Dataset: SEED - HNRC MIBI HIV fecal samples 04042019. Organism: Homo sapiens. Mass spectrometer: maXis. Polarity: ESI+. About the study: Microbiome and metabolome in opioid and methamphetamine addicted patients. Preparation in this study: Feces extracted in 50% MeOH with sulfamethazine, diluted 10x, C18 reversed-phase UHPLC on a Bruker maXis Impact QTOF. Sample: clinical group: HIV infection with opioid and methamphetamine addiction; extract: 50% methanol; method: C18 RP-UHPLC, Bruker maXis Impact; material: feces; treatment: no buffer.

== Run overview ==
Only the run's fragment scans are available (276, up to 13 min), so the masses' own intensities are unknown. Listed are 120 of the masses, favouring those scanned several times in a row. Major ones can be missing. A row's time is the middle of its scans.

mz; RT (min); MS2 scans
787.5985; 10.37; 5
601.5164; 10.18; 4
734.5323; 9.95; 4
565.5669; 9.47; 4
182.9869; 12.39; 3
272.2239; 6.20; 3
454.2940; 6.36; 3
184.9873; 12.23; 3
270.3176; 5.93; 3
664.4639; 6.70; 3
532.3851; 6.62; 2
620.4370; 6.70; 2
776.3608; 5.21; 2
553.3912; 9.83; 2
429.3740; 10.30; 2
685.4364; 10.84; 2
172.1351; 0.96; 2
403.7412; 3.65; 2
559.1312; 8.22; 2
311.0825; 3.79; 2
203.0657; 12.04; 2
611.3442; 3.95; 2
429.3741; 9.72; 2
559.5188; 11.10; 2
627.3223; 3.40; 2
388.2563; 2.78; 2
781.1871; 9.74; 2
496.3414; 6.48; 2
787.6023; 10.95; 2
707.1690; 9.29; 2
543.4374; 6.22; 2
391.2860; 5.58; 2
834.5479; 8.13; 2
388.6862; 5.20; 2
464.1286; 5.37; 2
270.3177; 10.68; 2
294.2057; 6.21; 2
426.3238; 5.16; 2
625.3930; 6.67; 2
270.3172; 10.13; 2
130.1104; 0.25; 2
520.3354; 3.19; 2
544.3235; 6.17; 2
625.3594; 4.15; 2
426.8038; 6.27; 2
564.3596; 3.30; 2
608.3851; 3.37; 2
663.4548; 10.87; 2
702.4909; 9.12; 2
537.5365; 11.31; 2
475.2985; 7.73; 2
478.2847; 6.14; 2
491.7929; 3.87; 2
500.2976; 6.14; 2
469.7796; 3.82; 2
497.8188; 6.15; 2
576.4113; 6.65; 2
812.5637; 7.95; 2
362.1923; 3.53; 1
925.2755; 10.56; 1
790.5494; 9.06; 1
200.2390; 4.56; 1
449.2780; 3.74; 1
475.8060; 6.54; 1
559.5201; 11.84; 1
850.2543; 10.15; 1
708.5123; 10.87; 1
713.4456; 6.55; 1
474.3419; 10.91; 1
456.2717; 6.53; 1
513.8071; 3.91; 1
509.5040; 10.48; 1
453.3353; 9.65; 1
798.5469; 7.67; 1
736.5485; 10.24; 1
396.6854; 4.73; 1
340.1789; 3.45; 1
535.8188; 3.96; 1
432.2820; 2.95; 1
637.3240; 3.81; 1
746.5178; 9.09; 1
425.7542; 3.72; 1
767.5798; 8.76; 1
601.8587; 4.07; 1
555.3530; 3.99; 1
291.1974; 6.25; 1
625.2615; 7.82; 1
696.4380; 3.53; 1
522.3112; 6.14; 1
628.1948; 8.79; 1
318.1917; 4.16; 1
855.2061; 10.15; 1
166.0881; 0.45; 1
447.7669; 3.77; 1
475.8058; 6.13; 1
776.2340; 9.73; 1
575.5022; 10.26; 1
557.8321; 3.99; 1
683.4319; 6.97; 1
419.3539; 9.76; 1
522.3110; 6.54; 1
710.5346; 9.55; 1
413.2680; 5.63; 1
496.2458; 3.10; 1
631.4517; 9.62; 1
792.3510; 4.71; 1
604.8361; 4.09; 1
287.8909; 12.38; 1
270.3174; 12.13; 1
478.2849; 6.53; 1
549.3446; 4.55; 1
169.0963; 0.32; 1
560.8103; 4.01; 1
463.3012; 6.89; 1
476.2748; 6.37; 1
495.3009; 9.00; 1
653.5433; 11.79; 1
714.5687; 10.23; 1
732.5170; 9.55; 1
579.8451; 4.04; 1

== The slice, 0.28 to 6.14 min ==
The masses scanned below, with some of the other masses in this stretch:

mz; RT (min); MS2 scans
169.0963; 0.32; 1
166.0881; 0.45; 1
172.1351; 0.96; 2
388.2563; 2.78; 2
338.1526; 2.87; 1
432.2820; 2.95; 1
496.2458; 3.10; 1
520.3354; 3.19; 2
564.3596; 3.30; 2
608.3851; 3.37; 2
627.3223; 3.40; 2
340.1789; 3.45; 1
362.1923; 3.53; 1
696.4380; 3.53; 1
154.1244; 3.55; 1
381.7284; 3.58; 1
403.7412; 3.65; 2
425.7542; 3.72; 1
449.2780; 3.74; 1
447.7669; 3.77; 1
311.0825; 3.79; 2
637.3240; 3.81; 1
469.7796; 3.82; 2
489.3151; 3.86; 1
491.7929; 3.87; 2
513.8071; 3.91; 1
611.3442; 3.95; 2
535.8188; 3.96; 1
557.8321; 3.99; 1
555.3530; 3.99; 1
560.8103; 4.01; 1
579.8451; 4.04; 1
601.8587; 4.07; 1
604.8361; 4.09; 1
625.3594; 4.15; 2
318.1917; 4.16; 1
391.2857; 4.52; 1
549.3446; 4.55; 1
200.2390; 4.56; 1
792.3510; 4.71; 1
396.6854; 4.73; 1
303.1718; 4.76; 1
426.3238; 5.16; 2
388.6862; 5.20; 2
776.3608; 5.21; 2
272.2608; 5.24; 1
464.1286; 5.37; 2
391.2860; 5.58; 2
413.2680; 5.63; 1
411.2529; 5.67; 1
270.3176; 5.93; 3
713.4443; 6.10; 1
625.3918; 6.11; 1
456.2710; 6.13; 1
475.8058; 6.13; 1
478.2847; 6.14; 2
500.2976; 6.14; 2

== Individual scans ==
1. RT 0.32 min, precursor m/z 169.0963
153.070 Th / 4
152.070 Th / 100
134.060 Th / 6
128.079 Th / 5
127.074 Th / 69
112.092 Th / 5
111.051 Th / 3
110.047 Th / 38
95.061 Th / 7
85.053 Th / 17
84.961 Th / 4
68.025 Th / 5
Tentatively 2-(4,6-diamino-1,3,5-triazin-2-yl)guanidine, NC(N)=Nc1nc(N)nc(N)n1 (C4H8N8, [M+H]+).
Structure candidates for C4H8N8 [M+H]+, most likely first: 2-(4,6-diamino-1,3,5-triazin-2-yl)guanidine, NC(N)=Nc1nc(N)nc(N)n1 (67%) | something else (33%)

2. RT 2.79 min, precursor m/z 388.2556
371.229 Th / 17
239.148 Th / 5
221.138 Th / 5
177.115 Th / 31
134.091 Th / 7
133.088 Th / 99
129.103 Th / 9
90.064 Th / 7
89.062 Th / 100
[M+NH4]+ of C16H34O9, probably Octaethylene glycol, OCCOCCOCCOCCOCCOCCOCCOCCO.
Structure candidates for C16H34O9 [M+NH4]+, most likely first: Octaethylene glycol, OCCOCCOCCOCCOCCOCCOCCOCCO (89%) | something else (11%)
Annotated peaks: 89.062: C4H9O2+ (*CCOCCO) | 133.088: C6H13O3+ (*CCOCCOCCO) | 177.115: C8H17O4+ (*CCOCCOCCOCCO) | 371.229: C16H35O9+ loss of NH3

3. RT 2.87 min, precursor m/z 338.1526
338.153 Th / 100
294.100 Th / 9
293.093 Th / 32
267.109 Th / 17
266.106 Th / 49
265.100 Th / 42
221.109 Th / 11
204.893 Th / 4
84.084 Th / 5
[M+H]+ of C19H19N3O3, probably Zolpidem carboxylic acid, Cc1ccc2nc(-c3ccc(C(=O)O)cc3)c(CC(=O)N(C)C)n2c1.
Structure candidates for C19H19N3O3 [M+H]+, most likely first: Zolpidem carboxylic acid, Cc1ccc2nc(-c3ccc(C(=O)O)cc3)c(CC(=O)N(C)C)n2c1 (86%) | Cc1ccc(-c2nc3ccc(C(=O)O)cn3c2CC(=O)N(C)C)cc1 (9%) | something else (5%)
Annotated peaks: 221.109: C15H13N2+ | 265.100: C16H13N2O2+ (*Cc1c(-c2ccc(C(=O)O)cc2)nc2ccc(C)cn12) | 293.093: C17H13N2O3+ loss of C2H7N | 338.153: C19H20N3O3+ precursor

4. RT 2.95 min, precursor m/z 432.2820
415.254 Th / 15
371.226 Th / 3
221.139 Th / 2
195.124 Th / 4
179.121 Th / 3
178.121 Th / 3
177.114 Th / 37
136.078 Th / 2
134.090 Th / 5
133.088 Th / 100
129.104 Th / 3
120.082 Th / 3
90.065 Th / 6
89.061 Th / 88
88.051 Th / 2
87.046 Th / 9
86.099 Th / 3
[M+NH4]+ of C18H38O10, probably Nonaethylene glycol, OCCOCCOCCOCCOCCOCCOCCOCCOCCO.
Structure candidates for C18H38O10 [M+NH4]+, most likely first: Nonaethylene glycol, OCCOCCOCCOCCOCCOCCOCCOCCOCCO (87%) | something else (13%)
Annotated peaks: 87.046: C4H7O2+ | 89.061: C4H9O2+ (*CCOCCO) | 133.088: C6H13O3+ (*CCOCCOCCO) | 177.114: C8H17O4+ (*CCOCCOCCOCCO) | 195.124: C8H19O5+ (*OCCOCCOCCOCCO) | 415.254: C18H39O10+ loss of NH3

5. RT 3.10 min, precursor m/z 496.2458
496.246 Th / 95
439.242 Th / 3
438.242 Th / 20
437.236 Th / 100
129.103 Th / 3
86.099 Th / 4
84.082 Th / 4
Tentative composition C27H34N3O6+. A better scan would help confirm this.

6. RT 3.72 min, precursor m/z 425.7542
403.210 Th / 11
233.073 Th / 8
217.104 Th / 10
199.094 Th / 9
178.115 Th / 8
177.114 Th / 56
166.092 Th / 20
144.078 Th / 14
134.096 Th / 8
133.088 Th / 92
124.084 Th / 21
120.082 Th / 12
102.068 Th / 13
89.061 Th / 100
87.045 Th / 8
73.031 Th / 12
Fragments with one fitting formula: 89.061 C4H9O2+, 87.045 C4H7O2+, 73.031 C3H5O2+. Commonly read as 89.061 (polyethylene glycol unit), though other structures fit. No formula scored well. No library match.

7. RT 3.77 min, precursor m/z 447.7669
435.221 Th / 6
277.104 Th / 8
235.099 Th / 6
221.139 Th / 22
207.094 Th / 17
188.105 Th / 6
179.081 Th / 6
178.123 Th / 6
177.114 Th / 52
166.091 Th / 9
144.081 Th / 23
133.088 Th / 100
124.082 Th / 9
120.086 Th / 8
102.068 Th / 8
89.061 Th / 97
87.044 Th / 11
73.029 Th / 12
Fragments with one fitting formula: 89.061 C4H9O2+, 87.044 C4H7O2+, 73.029 C3H5O2+. Commonly read as 89.061 (polyethylene glycol unit), though other structures fit. No formula scored well. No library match.

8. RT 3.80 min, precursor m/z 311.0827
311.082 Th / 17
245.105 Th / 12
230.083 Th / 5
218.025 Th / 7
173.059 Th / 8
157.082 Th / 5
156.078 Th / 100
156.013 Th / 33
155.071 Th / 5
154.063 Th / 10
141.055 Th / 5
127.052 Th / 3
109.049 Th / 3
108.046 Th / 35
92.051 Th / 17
[M+H]+ of C12H14N4O4S, probably Sulfadimethoxine, COc1cc(NS(=O)(=O)c2ccc(N)cc2)nc(OC)n1. Likely class: Benzene and substituted derivatives.
Structure candidates for C12H14N4O4S [M+H]+, most likely first: Sulfadimethoxine, COc1cc(NS(=O)(=O)c2ccc(N)cc2)nc(OC)n1 (79%) | sulphamoprine, COc1cc(OC)nc(NS(=O)(=O)c2ccc(N)cc2)n1 (9%) | Sulfadoxine, COc1ncnc(NS(=O)(=O)c2ccc(N)cc2)c1OC (5%) | something else (7%)
Annotated peaks: 92.051: C6H6N+ (*c1ccc(N)cc1) | 108.046: C6H6NO+ | 154.063: C6H8N3O2+ (*Nc1cc(OC)nc(OC)n1) | 156.013: C6H6NO2S+ (*S(=O)(=O)c1ccc(N)cc1) | 156.078: C6H10N3O2+ (*Nc1cc(OC)nc(OC)n1) | 218.025: C6H8N3O4S+ (*S(=O)(=O)Nc1cc(OC)nc(OC)n1) | 245.105: C12H13N4O2+ loss of H2O2S | 311.082: C12H15N4O4S+ precursor

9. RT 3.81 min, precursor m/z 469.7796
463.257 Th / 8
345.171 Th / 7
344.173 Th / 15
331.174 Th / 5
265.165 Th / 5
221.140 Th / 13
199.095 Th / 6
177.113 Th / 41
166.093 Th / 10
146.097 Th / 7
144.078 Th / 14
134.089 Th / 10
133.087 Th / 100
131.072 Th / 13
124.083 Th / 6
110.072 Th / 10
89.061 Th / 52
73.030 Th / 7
Fragments with one fitting formula: 89.061 C4H9O2+, 73.030 C3H5O2+. Commonly read as 89.061 (polyethylene glycol unit), though other structures fit. No formula scored well. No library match.

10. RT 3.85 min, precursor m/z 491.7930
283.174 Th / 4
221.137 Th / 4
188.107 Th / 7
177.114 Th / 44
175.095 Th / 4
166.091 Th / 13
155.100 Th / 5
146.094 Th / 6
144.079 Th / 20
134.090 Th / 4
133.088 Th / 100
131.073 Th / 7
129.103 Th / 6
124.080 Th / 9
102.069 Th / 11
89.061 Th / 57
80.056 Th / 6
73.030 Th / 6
Fragments with one fitting formula: 89.061 C4H9O2+, 73.030 C3H5O2+. Commonly read as 89.061 (polyethylene glycol unit), though other structures fit. No formula scored well. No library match.

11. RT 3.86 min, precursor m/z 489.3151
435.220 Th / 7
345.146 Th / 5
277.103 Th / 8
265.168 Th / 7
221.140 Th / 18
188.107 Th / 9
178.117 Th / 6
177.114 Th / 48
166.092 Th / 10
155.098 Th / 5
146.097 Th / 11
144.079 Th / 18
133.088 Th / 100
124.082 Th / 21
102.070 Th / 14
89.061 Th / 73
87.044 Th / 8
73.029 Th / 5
Fragments with one fitting formula: 89.061 C4H9O2+, 87.044 C4H7O2+, 73.029 C3H5O2+. Commonly read as 89.061 (polyethylene glycol unit), though other structures fit. No formula scored well. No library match.

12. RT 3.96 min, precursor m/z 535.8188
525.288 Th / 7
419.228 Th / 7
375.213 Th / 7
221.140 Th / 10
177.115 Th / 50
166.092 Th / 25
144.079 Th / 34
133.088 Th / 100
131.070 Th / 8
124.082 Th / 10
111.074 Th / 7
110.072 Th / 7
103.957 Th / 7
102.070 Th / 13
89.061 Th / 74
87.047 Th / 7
Fragments with one fitting formula: 89.061 C4H9O2+, 87.047 C4H7O2+. Commonly read as 89.061 (polyethylene glycol unit), though other structures fit. No formula scored well. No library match.

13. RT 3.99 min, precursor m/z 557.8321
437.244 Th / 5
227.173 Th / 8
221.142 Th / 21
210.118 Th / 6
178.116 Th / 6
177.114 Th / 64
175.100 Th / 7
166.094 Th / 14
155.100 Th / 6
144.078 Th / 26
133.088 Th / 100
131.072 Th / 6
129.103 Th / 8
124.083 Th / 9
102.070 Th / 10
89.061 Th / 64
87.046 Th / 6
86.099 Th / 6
Fragments with one fitting formula: 89.061 C4H9O2+, 87.046 C4H7O2+. Commonly read as 89.061 (polyethylene glycol unit), though other structures fit. No formula scored well. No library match.

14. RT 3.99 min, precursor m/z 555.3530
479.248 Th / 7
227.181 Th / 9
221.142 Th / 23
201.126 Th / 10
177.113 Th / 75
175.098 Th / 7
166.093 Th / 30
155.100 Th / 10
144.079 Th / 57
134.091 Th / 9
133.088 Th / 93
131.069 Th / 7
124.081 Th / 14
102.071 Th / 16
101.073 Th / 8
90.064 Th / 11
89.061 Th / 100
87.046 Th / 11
Fragments with one fitting formula: 101.073 C4H9N2O+, 89.061 C4H9O2+, 87.046 C4H7O2+. Commonly read as 89.061 (polyethylene glycol unit), though other structures fit. No formula scored well. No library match.

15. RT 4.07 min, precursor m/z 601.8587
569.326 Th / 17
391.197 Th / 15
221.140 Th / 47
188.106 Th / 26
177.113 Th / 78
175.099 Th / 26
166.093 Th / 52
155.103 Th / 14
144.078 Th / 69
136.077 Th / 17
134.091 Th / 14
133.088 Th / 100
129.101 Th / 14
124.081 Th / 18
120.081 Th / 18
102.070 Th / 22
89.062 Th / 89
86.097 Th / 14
Fragments with one fitting formula: 89.062 C4H9O2+, 86.097 C5H12N+. Commonly read as 89.062 (polyethylene glycol unit), though other structures fit. No formula scored well. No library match.

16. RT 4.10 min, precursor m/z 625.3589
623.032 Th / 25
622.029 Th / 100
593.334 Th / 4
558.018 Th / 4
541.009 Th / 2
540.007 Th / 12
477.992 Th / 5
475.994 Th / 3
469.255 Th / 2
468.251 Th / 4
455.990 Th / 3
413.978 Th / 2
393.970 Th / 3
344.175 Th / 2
Tentative composition C34H49N4O7+. A better scan would help confirm this. Some main peaks are unassigned, so the spectrum may be mixed.

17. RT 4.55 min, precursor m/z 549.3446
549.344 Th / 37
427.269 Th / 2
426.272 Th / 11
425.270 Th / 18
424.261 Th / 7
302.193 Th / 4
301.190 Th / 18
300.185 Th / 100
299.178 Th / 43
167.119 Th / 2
Ion C32H45N4O4+, likely [M+H]+ of C32H44N4O4; structure open. Likely class: Tetrapyrroles and derivatives. A better scan would help confirm this.
Annotated peaks: 424.261: C25H34N3O3+ | 425.270: C27H37O4+ | 549.344: C32H45N4O4+ precursor

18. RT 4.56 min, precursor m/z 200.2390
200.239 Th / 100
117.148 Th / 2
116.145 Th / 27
Ion formula C13H30N+; adduct and structure open. Likely class: Organonitrogen compounds.
Annotated peaks: 116.145: C7H18N+ loss of C6H12 | 200.239: C13H30N+ precursor

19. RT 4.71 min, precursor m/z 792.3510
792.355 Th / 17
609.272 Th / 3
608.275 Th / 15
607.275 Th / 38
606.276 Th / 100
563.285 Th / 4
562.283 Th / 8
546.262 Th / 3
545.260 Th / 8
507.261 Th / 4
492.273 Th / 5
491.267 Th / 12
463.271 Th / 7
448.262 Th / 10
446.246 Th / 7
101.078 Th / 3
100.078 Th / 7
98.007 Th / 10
Ion C40H54N7O6S2+, likely [M+H]+ of C40H53N7O6S2; structure open. A better scan would help confirm this.
Structure candidates for C40H53N7O6S2 [M+H]+, most likely first: CN(Cc1csc(C(C)(C)O)n1)C(=O)NC(CCN1CCOCC1)C(=O)NC(CCC(Cc1ccccc1)NC(=O)OCc1cncs1)Cc1ccccc1 (42%) | CC(CO)c1nc(CN(C)C(=O)NC(CCN2CCOCC2)C(=O)NC(CCC(Cc2ccccc2)NC(=O)OCc2cncs2)Cc2ccccc2)cs1 (in silico) (3%) | something else (55%)
Annotated peaks: 98.007: C4H4NS+ | 100.078: C5H10NO+

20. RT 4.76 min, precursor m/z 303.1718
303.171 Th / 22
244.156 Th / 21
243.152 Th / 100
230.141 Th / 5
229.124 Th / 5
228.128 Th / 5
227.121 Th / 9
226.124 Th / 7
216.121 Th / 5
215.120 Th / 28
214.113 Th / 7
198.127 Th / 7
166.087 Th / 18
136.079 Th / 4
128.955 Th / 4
[M+H]+ of C17H22N2O3; a weak lead is CCC1=C(C)C(=O)NC1=Cc1[nH]c(C)c(CCC(=O)O)c1C or something close to it. Likely class: Tetrapyrroles and derivatives.
Structure candidates for C17H22N2O3 [M+H]+, most likely first: CCC1=C(C)C(=O)NC1=Cc1[nH]c(C)c(CCC(=O)O)c1C (20%) | CCC1=C(CC)C(=Cc2[nH]cc(CCC(=O)O)c2C)NC1=O (4%) | CCC1=C(C)C(=O)NC1=Cc1cc(C)c(CCCC(=O)O)[nH]1 (3%) | something else (73%)
Annotated peaks: 136.079: C8H10NO+ | 166.087: C9H12NO2+ | 215.120: C13H15N2O+ loss of C4H8O2 | 226.124: C15H16NO+ loss of C2H7NO2 | 227.121: C14H15N2O+ loss of C3H8O2 | 229.124: C15H17O2+ loss of C2H6N2O | 243.152: C15H19N2O+ loss of C2H4O2 | 303.171: C17H23N2O3+ precursor

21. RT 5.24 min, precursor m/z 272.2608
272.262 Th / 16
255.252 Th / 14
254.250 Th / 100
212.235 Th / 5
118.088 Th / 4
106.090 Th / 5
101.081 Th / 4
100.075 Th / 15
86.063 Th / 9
Ion C16H34NO2+, likely [M+H]+ of C16H33NO2; structure open.
Structure candidates for C16H33NO2 [M+H]+, most likely first: CCCCCCCCCCCCN1CCOC(O)C1 (in silico) (11%) | something else (89%)
Annotated peaks: 100.075: C5H10NO+ | 254.250: C16H32NO+ loss of H2O | 272.262: C16H34NO2+ precursor

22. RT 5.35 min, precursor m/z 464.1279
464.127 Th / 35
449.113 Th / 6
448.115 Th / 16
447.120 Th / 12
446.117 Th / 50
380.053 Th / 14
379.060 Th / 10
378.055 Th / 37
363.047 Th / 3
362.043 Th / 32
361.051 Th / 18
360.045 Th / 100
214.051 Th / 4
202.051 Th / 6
Ion C23H24ClFNO6+, likely [M+H]+ of C23H23ClFNO6; structure open. A better scan would help confirm this.
Structure candidates for C23H23ClFNO6 [M+H]+, most likely first: COc1cc2c(cc1C(O)c1cccc(Cl)c1F)c(=O)c(C(=O)O)cn2C(CO)C(C)C (24%) | COc1cc2c(cc1Cc1ccc(O)c(Cl)c1F)c(=O)c(C(=O)O)cn2C(CO)C(C)C (18%) | COc1cc2c(cc1Cc1cccc(Cl)c1F)c(O)c(C(=O)O)c(=O)n2C(CO)C(C)C (3%) | something else (55%)
Annotated peaks: 360.045: C18H12ClFNO4+ | 378.055: C18H14ClFNO5+ loss of C5H10O | 380.053: C21H12ClFNO3+ | 446.117: C23H22ClFNO5+ loss of H2O | 464.127: C23H24ClFNO6+ precursor

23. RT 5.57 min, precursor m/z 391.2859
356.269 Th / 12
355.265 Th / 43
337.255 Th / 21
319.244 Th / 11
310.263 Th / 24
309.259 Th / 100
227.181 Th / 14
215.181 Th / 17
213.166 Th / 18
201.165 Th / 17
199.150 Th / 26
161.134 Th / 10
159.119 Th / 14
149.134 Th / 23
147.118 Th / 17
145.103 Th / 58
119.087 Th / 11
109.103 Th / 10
Putatively 12-Ketolithocholic acid (C24H38O4, [M+H]+): C1(=O)CC2C(CCC3CC(O)CCC32C)C2CCC(C(C)CCC(=O)O)C12C. (Steroids and steroid derivatives).
Annotated peaks: 109.103: C8H13+ | 119.087: C9H11+ | 145.103: C11H13+ | 147.118: C11H15+ | 149.134: C11H17+ | 159.119: C12H15+ | 161.134: C12H17+ | 199.150: C15H19+ | 201.165: C15H21+ | 213.166: C16H21+ | 215.181: C16H23+ | 227.181: C17H23+ | 309.259: C23H33+ | 319.244: C24H31+ | 337.255: C24H33O+ loss of 3 H2O | 355.265: C24H35O2+ loss of 2 H2O

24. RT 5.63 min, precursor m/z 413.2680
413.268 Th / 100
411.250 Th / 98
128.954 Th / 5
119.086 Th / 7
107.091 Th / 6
Comes out with scan 23, and together they fit one molecule, C24H38O4, as [M+H]+ there and [M+Na]+ here. So this ion is probably C24H38NaO4+.

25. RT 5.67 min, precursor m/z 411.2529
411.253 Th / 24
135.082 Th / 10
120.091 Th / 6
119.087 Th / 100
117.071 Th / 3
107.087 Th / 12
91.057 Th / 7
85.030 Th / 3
Tentative composition C24H36NaO4+. A better scan would help confirm this.
Annotated peaks: 91.057: C7H7+ | 107.087: C8H11+ | 119.087: C9H11+ | 135.082: C9H11O+ | 411.253: C24H36NaO4+ precursor

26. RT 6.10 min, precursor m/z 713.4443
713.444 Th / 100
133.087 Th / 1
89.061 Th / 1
Ion C36H66NaO12+, likely [M+Na]+ of C36H66O12; structure open. Another ion of the same compound would help confirm this.
Annotated peaks: 89.061: C4H9O2+ | 133.087: C6H13O3+ | 713.444: C36H66NaO12+ precursor

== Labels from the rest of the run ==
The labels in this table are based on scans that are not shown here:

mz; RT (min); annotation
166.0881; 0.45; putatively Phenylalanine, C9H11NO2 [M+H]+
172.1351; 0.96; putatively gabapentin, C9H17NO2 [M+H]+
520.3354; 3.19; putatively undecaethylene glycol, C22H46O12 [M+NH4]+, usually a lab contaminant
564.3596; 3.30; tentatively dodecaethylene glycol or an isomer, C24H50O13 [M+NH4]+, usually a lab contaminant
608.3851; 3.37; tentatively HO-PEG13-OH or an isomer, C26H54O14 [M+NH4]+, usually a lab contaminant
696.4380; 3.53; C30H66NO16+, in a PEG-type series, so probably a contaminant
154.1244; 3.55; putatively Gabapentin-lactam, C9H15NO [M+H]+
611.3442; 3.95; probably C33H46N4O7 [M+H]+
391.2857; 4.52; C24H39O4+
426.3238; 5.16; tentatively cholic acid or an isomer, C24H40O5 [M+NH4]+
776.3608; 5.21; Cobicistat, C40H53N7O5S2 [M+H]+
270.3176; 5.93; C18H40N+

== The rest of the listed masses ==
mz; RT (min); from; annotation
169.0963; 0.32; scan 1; tentatively 2-(4,6-diamino-1,3,5-triazin-2-yl)guanidine, C4H8N8 [M+H]+
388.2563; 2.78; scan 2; likely Octaethylene glycol, C16H34O9 [M+NH4]+, usually a lab contaminant
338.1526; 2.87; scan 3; likely Zolpidem carboxylic acid, C19H19N3O3 [M+H]+
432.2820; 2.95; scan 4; likely Nonaethylene glycol, C18H38O10 [M+NH4]+, usually a lab contaminant
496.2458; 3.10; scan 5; tentatively C27H34N3O6+
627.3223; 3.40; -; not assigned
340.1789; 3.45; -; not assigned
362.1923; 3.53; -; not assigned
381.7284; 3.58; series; likely an ethoxylated polymer, one of a series 44.026 Da apart in neutral mass
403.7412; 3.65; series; likely an ethoxylated polymer, one of a series 44.026 Da apart in neutral mass
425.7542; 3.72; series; likely an ethoxylated polymer, one of a series 44.026 Da apart in neutral mass
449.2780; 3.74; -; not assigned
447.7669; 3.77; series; likely an ethoxylated polymer, one of a series 44.026 Da apart in neutral mass
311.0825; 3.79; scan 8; likely Sulfadimethoxine, C12H14N4O4S [M+H]+, often an added standard
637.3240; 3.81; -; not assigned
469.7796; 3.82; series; likely an ethoxylated polymer, one of a series 44.026 Da apart in neutral mass
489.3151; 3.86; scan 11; not assigned
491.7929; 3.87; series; likely an ethoxylated polymer, one of a series 44.026 Da apart in neutral mass
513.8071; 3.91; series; likely an ethoxylated polymer, one of a series 44.026 Da apart in neutral mass
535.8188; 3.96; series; likely an ethoxylated polymer, one of a series 44.026 Da apart in neutral mass
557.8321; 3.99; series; likely an ethoxylated polymer, one of a series 44.026 Da apart in neutral mass
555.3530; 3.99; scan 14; not assigned
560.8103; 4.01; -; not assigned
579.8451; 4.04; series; likely an ethoxylated polymer, one of a series 44.026 Da apart in neutral mass
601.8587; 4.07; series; likely an ethoxylated polymer, one of a series 44.026 Da apart in neutral mass
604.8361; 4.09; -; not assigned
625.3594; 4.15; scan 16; tentatively C34H49N4O7+ (the spectrum may be mixed)
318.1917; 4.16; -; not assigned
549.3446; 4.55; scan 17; probably C32H44N4O4 [M+H]+
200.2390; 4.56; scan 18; C13H30N+
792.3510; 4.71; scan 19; probably C40H53N7O6S2 [M+H]+
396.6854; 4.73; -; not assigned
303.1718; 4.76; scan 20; tentatively CCC1=C(C)C(=O)NC1=Cc1[nH]c(C)c(CCC(=O)O)c1C or an isomer, C17H22N2O3 [M+H]+
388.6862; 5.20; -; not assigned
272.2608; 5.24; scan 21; probably C16H33NO2 [M+H]+
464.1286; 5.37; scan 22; probably C23H23ClFNO6 [M+H]+
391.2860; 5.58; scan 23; putatively 12-Ketolithocholic acid, C24H38O4 [M+H]+
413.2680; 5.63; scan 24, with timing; probably [M+Na]+ of the molecule that gives 391.2860 (putatively 12-Ketolithocholic acid)
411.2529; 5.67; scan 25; tentatively C24H36NaO4+
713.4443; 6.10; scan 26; probably C36H66O12 [M+Na]+
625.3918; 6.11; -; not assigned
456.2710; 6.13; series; likely an ethoxylated polymer, one of a series 44.026 Da apart in neutral mass
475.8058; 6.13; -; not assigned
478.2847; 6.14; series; likely an ethoxylated polymer, one of a series 44.026 Da apart in neutral mass
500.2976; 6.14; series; likely an ethoxylated polymer, one of a series 44.026 Da apart in neutral mass

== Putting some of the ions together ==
- At 5.58 min, 2 masses probably come from one molecule, putatively 12-Ketolithocholic acid (C24H38O4): 391.2860 [M+H]+ and 413.2680 [M+Na]+.